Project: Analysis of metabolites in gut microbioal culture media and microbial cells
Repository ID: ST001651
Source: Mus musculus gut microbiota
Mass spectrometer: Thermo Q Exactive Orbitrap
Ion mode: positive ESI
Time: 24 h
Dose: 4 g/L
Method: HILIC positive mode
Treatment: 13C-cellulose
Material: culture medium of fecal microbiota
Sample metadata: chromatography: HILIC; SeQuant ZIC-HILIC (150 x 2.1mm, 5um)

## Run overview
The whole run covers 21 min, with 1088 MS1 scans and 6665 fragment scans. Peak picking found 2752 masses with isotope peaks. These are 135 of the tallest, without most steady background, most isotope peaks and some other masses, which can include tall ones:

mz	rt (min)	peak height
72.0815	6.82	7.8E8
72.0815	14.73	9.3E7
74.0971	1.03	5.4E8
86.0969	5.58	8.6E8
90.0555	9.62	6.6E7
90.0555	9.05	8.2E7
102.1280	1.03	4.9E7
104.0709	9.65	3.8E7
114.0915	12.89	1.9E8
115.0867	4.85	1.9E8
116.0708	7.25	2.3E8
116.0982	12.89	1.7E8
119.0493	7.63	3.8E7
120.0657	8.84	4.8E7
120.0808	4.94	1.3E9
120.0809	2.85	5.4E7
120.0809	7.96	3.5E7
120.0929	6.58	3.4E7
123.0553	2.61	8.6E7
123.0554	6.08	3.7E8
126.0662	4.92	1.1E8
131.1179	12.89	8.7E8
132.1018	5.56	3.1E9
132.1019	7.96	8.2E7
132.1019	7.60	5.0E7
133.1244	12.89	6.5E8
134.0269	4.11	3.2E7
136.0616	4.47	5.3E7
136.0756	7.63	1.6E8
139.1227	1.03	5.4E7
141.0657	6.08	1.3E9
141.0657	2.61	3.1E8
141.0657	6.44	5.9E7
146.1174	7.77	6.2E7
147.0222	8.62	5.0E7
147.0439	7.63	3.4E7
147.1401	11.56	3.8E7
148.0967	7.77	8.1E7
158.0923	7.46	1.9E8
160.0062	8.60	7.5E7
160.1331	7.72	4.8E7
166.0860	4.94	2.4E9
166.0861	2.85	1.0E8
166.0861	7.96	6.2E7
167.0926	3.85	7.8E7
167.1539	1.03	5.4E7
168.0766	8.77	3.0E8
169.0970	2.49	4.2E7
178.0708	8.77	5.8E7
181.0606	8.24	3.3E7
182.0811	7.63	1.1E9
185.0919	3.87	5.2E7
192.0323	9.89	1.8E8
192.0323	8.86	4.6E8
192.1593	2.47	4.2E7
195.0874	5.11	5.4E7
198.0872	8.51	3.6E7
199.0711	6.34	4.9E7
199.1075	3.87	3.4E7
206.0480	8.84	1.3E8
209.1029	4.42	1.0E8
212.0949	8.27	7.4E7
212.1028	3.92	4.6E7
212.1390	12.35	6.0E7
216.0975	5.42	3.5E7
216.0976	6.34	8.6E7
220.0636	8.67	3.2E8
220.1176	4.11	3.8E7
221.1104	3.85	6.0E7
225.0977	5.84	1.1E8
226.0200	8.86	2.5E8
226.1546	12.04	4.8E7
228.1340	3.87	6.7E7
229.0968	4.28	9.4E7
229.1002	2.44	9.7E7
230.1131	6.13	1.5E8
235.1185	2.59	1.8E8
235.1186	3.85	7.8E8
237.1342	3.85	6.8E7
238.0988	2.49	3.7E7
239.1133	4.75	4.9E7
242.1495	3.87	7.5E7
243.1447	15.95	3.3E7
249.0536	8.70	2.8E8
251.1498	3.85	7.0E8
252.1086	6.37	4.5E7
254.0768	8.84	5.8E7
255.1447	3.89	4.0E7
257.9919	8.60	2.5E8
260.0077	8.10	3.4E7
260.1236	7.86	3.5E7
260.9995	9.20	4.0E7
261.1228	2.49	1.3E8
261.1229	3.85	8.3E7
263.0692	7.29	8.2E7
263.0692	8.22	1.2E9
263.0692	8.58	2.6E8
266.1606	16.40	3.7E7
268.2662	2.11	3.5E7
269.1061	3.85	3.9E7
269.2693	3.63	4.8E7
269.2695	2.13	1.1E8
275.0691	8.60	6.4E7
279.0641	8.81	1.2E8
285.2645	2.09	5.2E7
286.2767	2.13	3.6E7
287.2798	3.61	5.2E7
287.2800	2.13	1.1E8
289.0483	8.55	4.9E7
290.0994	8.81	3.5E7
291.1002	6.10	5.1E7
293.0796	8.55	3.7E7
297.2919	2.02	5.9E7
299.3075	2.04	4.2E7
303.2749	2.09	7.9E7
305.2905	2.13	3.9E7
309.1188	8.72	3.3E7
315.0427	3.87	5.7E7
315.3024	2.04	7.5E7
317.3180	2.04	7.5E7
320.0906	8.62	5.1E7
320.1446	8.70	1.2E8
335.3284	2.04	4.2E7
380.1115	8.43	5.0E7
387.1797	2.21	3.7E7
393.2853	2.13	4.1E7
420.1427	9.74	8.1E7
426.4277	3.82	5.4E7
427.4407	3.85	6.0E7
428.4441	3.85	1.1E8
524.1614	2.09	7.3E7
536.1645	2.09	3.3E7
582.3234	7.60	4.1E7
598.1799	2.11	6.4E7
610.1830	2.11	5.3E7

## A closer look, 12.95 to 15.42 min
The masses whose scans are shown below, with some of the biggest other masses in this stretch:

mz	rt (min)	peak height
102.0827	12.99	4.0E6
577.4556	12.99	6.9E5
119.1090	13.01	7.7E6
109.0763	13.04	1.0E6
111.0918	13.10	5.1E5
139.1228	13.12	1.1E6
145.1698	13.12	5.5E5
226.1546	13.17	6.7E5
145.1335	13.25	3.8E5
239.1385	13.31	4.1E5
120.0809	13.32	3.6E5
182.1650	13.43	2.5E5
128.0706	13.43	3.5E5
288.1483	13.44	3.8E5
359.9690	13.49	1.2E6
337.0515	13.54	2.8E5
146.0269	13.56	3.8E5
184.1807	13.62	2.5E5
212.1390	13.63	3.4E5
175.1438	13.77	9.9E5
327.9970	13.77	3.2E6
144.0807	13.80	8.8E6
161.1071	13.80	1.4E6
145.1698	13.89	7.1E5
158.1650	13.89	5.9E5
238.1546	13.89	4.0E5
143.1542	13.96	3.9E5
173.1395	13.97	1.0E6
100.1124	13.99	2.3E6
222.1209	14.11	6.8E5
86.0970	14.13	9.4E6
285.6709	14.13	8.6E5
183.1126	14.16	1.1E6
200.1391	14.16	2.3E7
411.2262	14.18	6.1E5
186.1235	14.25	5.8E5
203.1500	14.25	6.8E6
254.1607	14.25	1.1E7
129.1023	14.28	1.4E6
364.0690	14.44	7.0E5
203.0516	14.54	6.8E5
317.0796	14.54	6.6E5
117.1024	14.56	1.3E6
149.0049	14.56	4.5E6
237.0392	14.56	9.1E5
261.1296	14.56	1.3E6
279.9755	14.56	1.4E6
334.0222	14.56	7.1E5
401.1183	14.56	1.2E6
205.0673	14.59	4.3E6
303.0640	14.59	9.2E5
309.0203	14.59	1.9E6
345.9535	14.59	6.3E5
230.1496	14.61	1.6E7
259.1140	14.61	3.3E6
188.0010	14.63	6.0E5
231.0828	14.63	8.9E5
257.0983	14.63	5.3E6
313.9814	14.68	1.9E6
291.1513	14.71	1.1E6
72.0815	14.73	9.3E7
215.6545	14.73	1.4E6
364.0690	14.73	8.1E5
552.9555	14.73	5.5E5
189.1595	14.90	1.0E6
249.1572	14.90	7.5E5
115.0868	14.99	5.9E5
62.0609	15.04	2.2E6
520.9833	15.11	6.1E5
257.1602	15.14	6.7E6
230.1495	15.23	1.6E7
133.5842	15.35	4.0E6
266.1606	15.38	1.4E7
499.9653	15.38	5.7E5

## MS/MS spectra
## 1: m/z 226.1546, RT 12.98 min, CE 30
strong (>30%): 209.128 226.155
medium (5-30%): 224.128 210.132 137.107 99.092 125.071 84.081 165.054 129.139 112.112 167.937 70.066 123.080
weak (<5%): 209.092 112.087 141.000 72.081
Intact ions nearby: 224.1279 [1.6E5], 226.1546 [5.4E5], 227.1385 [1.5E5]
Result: C11H20N3O2+; most likely C11H19N3O2 as [M+H]+. No structure assigned. Confidence 0.80.

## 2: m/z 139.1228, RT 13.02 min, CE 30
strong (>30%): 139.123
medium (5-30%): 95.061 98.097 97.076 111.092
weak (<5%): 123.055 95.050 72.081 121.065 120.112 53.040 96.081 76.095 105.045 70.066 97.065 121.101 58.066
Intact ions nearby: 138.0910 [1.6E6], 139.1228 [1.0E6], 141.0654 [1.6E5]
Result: Assigned ions: 98.097 C6H12N+, 97.076 C5H9N2+, 95.061 C5H7N2+. The ion is C8H15N2+. Confidence 0.96.

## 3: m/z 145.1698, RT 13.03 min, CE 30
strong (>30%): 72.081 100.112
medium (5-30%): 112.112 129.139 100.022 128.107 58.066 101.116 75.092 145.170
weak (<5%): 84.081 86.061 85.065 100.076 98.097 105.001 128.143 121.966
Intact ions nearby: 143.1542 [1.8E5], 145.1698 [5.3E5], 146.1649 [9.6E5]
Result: Peaks explained: 129.139 C7H17N2+, 100.112 C6H14N+, 72.081 C4H10N+. The ion is C8H21N2+. Confidence 1.00. Class: Organonitrogen compounds.

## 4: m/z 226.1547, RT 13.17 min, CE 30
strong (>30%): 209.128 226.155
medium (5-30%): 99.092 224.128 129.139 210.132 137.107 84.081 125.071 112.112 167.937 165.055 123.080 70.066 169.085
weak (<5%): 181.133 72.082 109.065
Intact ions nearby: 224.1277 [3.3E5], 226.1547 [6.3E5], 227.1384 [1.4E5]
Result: Peaks explained: 209.128 C11H17N2O2+, 99.092 C5H11N2+. C11H20N3O2+; most likely C11H19N3O2 as [M+H]+. No structure assigned. Confidence 0.80.

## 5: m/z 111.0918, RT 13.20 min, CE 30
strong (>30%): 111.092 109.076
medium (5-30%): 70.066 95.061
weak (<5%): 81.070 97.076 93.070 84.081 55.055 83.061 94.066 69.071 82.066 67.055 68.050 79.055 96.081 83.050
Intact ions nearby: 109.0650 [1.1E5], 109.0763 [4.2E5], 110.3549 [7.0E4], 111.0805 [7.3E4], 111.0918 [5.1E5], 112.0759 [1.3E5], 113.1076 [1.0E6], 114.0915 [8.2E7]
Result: Peaks explained: 95.061 C5H7N2+, 70.066 C4H8N+. The ion is C6H11N2+.

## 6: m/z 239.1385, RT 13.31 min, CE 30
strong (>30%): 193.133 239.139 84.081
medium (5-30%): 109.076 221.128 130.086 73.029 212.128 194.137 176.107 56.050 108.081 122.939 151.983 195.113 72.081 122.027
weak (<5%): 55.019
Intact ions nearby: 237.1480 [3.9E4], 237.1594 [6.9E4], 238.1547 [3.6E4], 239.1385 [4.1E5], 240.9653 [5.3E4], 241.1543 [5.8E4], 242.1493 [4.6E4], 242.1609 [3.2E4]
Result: Peaks explained: 221.128 C12H17N2O2+, 193.133 C11H17N2O+, 130.086 C6H12NO2+, 109.076 C6H9N2+, 84.081 C5H10N+, 73.029 C3H5O2+. The ion is C12H19N2O3+. Confidence 0.99. Class: Carboxylic acids and derivatives.

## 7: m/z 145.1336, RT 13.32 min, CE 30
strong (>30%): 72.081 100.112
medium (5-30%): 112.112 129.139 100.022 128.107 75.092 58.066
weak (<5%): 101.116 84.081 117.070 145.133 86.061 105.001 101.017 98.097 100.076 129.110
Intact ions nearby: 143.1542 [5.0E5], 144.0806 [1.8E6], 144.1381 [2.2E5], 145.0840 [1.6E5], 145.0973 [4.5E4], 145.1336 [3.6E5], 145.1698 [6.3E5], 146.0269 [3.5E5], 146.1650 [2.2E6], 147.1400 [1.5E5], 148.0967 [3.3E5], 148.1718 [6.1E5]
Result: C7H17N2O+; most likely C7H16N2O as [M+H]+. No structure assigned. Confidence 0.93.
Candidates for C7H16N2O [M+H]+, with the chance of each:
  N-(4-aminobutyl)propanamide, CCC(=O)NCCCCN (in silico), p=0.17
  other, p=0.83

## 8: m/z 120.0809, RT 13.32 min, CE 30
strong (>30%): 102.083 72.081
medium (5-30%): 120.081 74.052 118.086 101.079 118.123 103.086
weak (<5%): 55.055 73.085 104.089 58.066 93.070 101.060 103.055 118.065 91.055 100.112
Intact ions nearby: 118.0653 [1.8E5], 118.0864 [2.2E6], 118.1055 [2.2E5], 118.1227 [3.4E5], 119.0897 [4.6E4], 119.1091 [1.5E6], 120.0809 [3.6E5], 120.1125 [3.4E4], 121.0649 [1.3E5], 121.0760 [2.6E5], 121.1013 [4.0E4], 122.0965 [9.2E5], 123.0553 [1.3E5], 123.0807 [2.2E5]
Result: The ion is C8H10N+. Possibly formed in the source. Some main peaks are unassigned, so the spectrum may be mixed.

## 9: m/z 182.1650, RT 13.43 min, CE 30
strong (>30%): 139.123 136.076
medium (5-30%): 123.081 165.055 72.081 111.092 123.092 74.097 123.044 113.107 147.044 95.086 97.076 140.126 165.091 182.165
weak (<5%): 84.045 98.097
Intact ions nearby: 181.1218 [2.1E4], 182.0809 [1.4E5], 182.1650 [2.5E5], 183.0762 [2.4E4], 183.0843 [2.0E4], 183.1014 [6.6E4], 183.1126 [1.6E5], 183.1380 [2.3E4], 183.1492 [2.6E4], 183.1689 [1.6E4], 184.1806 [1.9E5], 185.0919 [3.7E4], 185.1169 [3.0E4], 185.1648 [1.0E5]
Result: Neutral losses: C3H9N to 123.092. C10H20N3+; most likely C10H19N3 as [M+H]+. No structure assigned. Confidence 0.75.

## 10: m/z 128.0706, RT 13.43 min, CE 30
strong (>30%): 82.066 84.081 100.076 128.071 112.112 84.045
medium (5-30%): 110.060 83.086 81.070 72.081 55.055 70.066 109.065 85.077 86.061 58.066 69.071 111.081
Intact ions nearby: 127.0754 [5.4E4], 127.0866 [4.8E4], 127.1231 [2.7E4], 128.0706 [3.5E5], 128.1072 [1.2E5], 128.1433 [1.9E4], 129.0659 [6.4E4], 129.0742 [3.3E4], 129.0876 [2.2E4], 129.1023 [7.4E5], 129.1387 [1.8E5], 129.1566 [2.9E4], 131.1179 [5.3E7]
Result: The ion is C6H10NO2+. Confidence 0.97.

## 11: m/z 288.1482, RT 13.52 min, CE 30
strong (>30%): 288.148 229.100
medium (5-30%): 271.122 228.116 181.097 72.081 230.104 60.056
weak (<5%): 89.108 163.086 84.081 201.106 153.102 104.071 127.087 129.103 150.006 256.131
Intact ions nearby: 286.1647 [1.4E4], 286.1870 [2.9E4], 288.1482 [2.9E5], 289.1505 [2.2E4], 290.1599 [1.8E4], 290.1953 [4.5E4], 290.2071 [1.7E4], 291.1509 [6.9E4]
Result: Neutral losses: NH3 to 271.122. C11H22N5O2S+; most likely C11H21N5O2S as [M+H]+. No structure assigned. Confidence 0.83.
Candidates for C11H21N5O2S [M+H]+, with the chance of each:
  CSCCC1NC(=O)C(CCCNC(=N)N)NC1=O (in silico), p=0.20
  other, p=0.80

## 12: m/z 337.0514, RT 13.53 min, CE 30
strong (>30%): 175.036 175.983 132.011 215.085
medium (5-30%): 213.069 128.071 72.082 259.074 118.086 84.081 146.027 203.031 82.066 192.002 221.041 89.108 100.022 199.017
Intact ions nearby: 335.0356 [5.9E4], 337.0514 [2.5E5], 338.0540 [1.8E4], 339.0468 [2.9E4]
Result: Low-mass fragments fit 128.071 C6H10NO2+, 118.086 C5H12NO2+, 84.081 C5H10N+, 82.066 C5H8N+, 72.082 C4H10N+. Commonly read as 84.081 (lysine or pipecolate immonium), though other structures fit. Tentative formulas, best first: C11H17N2O6S2+ 0.09. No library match.

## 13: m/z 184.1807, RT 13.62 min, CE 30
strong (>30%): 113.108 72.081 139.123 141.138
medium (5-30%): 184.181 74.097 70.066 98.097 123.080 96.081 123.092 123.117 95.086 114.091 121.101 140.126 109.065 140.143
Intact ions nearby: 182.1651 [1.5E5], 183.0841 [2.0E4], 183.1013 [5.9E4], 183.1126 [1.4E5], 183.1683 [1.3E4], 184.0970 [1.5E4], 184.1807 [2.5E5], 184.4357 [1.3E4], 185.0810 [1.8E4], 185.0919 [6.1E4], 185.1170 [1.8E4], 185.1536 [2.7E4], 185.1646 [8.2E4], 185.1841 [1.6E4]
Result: Neutral losses: C2H7N to 139.123. C10H22N3+; most likely C10H21N3 as [M+H]+. No structure assigned. Confidence 0.75.

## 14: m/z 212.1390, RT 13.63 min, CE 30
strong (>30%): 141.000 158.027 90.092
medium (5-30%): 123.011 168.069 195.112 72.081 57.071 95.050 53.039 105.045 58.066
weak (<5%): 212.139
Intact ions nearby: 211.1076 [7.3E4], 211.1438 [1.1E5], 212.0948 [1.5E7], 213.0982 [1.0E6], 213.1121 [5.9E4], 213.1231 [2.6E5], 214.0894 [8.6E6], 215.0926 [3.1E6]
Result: Tentative composition C10H18N3O2+. The spectrum may be mixed.

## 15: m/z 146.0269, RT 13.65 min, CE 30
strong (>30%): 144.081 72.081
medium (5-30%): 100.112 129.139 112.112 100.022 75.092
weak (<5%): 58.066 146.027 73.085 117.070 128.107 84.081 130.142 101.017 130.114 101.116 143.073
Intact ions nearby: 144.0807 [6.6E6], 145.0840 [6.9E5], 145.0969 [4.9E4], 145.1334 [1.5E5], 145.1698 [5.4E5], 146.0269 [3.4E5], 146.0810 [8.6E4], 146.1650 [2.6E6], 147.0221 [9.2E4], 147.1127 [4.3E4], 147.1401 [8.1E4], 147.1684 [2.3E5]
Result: Tentative composition C5H8NO2S+. Some main peaks are unassigned, so the spectrum may be mixed. The spectrum may be mixed.

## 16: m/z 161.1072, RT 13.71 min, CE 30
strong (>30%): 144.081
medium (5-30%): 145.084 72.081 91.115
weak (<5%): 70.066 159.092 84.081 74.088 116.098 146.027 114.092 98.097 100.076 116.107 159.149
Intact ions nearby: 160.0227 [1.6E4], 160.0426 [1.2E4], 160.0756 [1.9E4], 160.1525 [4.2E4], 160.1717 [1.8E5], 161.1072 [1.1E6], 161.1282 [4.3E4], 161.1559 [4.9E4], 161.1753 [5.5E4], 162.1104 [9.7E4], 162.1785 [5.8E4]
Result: C10H13N2+; most likely C10H12N2 as [M+H]+. No structure assigned. Confidence 0.99. Class: Indoles and derivatives.
Candidates for C10H12N2 [M+H]+, with the chance of each:
  Tryptamine, NCCc1c[nH]c2ccccc12, p=0.45
  other, p=0.55

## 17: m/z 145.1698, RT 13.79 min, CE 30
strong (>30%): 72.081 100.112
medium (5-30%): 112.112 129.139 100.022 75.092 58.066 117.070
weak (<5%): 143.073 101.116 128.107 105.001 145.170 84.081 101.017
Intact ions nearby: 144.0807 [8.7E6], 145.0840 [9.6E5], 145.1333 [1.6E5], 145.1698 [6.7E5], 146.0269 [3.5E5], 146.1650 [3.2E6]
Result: The ion is C8H21N2+. Confidence 1.00. Class: Organonitrogen compounds.

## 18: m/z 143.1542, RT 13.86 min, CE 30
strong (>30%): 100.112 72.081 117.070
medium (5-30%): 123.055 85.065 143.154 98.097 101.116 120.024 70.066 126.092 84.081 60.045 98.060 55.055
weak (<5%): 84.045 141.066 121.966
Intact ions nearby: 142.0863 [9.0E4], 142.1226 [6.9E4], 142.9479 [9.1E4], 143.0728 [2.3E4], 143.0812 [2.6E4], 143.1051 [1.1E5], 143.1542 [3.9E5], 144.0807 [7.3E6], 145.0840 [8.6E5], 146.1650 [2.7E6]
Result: Assigned product ions: 100.112 C6H14N+, 98.097 C6H12N+, 72.081 C4H10N+. The ion is C8H19N2+. Confidence 0.99.

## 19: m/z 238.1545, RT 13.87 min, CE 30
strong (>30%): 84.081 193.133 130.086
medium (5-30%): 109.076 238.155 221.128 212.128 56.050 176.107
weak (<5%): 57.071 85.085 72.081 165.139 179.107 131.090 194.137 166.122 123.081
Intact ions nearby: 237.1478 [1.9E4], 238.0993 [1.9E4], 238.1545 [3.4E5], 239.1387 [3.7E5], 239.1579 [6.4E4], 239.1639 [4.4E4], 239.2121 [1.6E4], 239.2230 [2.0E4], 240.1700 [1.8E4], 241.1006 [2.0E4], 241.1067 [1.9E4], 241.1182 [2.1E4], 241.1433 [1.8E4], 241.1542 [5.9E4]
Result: Fragment formulas: 221.128 C12H17N2O2+, 193.133 C11H17N2O+, 130.086 C6H12NO2+, 109.076 C6H9N2+, 84.081 C5H10N+, 56.050 C3H6N+. C12H20N3O2+; most likely C12H19N3O2 as [M+H]+. No structure assigned. Confidence 0.86.
Candidates for C12H19N3O2 [M+H]+, with the chance of each:
  2-amino-6-(pyridin-2-ylmethylamino)hexanoic acid, NC(CCCCNCc1ccccn1)C(=O)O, p=0.45
  1H-azepin-2-yl (2S)-2,6-diaminohexanoate, NCCCCC(N)C(=O)OC1=CC=CC=CN1, p=0.09
  2-amino-6-(pyridin-3-ylmethylamino)hexanoic acid, NC(CCCCNCc1cccnc1)C(=O)O, p=0.08
  2-amino-6-(4-aminoanilino)hexanoic acid, Nc1ccc(NCCCCC(N)C(=O)O)cc1, p=0.07
  other, p=0.31

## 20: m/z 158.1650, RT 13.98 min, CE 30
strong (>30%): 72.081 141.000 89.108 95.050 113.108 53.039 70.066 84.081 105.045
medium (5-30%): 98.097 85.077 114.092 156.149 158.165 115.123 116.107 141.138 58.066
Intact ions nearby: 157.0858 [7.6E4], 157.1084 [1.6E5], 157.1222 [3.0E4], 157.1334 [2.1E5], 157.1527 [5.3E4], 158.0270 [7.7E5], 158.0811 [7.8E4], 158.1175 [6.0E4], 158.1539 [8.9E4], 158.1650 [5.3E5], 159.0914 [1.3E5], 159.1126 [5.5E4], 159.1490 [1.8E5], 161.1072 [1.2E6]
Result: The ion is C8H20N3+. Confidence 0.92.

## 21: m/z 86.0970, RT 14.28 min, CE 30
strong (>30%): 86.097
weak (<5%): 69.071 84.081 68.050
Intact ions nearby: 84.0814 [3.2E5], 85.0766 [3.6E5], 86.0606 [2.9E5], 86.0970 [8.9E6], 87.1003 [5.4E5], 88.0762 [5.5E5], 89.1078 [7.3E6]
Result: The ion is C5H12N+. Confidence 0.91.

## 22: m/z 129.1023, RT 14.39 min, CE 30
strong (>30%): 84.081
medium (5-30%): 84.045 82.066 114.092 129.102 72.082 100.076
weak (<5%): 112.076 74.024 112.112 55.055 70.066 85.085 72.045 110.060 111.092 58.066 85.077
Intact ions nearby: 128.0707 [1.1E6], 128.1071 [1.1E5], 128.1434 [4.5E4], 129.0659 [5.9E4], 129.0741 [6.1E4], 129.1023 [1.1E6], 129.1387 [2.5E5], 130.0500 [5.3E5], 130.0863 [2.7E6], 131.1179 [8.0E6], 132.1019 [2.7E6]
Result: Tentative composition C6H13N2O+. Confidence 0.82.

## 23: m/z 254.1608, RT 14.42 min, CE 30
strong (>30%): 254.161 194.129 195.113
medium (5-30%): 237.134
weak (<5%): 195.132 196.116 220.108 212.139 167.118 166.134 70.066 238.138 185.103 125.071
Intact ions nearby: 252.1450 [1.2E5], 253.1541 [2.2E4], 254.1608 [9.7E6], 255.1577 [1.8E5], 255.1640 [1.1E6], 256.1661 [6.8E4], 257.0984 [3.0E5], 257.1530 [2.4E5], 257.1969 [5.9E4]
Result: Neutral losses: NH3 to 237.134. [M+H]+ of C11H19N5O2; a weak lead is Verpacamide A, NC(N)=NCCCC1NC(=O)C2CCCN2C1=O or something close to it. Confidence 0.58. Class: Carboxylic acids and derivatives.

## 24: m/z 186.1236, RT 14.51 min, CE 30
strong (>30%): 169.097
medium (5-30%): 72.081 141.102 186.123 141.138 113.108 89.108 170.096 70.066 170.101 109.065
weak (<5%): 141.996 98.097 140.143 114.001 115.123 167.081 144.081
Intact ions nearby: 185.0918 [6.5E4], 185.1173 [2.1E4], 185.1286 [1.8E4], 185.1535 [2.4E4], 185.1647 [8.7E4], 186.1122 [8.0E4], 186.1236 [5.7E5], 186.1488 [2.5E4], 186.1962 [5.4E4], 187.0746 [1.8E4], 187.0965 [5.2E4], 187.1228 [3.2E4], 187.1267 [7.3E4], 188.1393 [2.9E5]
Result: The ion is C8H16N3O2+. Confidence 0.99.

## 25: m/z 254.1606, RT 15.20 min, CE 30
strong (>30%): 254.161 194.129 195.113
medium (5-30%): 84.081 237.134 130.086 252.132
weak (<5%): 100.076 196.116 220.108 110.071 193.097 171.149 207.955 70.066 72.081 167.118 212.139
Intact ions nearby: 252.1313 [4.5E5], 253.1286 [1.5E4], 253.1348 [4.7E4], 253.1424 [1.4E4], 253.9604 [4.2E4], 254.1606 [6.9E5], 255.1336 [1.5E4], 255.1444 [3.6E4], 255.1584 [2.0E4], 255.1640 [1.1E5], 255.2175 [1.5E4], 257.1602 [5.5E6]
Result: C11H20N5O2+; most likely C11H19N5O2 as [M+H]+. No structure assigned. Confidence 0.93. Class: Carboxylic acids and derivatives.
Candidates for C11H19N5O2 [M+H]+, with the chance of each:
  Verpacamide A, NC(N)=NCCCC1NC(=O)C2CCCN2C1=O, p=0.13
  other, p=0.87

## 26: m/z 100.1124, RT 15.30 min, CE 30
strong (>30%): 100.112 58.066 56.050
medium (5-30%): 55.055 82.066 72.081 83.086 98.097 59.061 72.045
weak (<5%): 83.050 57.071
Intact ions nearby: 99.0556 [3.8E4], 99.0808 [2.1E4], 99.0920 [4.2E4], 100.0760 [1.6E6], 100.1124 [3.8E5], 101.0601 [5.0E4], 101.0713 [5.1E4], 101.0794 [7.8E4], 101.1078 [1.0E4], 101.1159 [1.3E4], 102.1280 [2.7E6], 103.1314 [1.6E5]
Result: Neutral losses: C3H6 to 58.066, C2H7N to 55.055. C6H14N+; most likely C6H13N as [M+H]+. No structure assigned. Confidence 0.88. The spectrum may be mixed.

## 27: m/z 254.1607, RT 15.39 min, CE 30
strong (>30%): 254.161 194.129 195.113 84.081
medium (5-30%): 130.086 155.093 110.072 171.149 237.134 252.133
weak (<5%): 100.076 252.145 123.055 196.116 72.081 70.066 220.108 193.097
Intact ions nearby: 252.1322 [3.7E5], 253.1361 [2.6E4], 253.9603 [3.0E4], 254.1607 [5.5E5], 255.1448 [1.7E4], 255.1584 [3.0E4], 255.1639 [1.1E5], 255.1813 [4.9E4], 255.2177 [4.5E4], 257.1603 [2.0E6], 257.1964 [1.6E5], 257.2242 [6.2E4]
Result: Peaks explained: 195.113 C10H15N2O2+, 194.129 C10H16N3O+, 155.093 C6H11N4O+, 130.086 C6H12NO2+, 110.072 C5H8N3+, 84.081 C5H10N+. C11H20N5O2+; most likely C11H19N5O2 as [M+H]+. No structure assigned. Confidence 0.92. Class: Carboxylic acids and derivatives.
Candidates for C11H19N5O2 [M+H]+, with the chance of each:
  Verpacamide A, NC(N)=NCCCC1NC(=O)C2CCCN2C1=O, p=0.13
  other, p=0.87

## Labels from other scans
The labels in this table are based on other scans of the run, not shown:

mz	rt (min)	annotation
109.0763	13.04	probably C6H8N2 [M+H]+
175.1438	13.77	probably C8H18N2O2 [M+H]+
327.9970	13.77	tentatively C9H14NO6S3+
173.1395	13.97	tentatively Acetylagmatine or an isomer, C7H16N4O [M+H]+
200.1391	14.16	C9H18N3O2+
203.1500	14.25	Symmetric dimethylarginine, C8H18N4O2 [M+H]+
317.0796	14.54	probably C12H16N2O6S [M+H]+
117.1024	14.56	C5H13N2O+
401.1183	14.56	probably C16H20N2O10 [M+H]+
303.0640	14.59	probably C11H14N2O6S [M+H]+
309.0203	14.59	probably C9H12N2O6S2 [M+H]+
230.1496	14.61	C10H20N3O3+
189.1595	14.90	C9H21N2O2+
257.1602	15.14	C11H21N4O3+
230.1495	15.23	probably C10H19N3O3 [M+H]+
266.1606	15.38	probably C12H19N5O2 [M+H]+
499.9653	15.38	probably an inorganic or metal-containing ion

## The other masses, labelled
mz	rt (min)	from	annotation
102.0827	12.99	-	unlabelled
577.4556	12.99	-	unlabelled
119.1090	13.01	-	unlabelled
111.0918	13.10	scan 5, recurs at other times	probably C6H11N2+ (perhaps background, or a peak's tail)
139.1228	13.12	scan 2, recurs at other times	C8H15N2+ (perhaps background, or a peak's tail)
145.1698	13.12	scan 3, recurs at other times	C8H21N2+ (perhaps background, or a peak's tail)
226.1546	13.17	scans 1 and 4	probably C11H19N3O2 [M+H]+
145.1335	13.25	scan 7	probably C7H16N2O [M+H]+
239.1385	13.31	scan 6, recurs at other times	C12H19N2O3+ (perhaps background, or a peak's tail)
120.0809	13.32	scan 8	probably C8H10N+ (the spectrum may be mixed)
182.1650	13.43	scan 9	probably C10H19N3 [M+H]+
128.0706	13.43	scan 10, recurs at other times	C6H10NO2+ (perhaps background, or a peak's tail)
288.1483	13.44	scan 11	probably C11H21N5O2S [M+H]+
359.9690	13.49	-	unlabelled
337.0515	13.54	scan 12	unlabelled
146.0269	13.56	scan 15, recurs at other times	tentatively C5H8NO2S+ (the spectrum may be mixed) (perhaps background, or a peak's tail)
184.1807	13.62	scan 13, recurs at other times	probably C10H21N3 [M+H]+ (perhaps background, or a peak's tail)
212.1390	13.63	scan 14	tentatively C10H18N3O2+ (the spectrum may be mixed)
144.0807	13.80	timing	probably [M+H-NH3]+ of the molecule that gives 161.1071 (C10H12N2)
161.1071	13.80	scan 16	probably C10H12N2 [M+H]+
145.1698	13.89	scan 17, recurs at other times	C8H21N2+ (perhaps background, or a peak's tail)
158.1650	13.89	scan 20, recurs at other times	C8H20N3+ (perhaps background, or a peak's tail)
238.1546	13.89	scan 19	probably C12H19N3O2 [M+H]+
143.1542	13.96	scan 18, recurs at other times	C8H19N2+ (perhaps background, or a peak's tail)
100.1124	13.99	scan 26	probably C6H13N [M+H]+ (the spectrum may be mixed)
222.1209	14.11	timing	probably [M+Na]+ of the molecule that gives 200.1391 (C9H17N3O2)
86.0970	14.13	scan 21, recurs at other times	C5H12N+ (perhaps background, or a peak's tail)
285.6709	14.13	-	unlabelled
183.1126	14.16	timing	probably [M+H-NH3]+ of the molecule that gives 200.1391 (C9H17N3O2)
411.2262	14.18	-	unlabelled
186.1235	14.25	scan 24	C8H16N3O2+
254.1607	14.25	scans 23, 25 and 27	tentatively Verpacamide A or an isomer, C11H19N5O2 [M+H]+
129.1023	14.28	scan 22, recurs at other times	tentatively C6H13N2O+ (perhaps background, or a peak's tail)
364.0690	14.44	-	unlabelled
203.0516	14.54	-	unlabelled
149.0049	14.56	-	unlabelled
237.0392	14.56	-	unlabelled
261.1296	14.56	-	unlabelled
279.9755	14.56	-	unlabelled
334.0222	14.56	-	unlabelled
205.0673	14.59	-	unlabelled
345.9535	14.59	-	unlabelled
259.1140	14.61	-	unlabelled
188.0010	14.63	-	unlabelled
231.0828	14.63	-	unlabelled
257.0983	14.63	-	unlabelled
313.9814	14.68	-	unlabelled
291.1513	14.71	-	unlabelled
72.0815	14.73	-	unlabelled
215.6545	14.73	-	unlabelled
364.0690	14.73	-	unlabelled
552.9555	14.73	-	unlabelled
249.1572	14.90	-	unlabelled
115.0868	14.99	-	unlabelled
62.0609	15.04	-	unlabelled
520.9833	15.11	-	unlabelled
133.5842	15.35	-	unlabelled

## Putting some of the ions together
- At 13.80 min, 2 masses probably come from one molecule, C10H12N2: 161.1071 [M+H]+ and 144.0807 [M+H-NH3]+.
- At 14.16 min, 3 masses probably come from one molecule, C9H17N3O2: 200.1391 [M+H]+, 222.1209 [M+Na]+ and 183.1126 [M+H-NH3]+.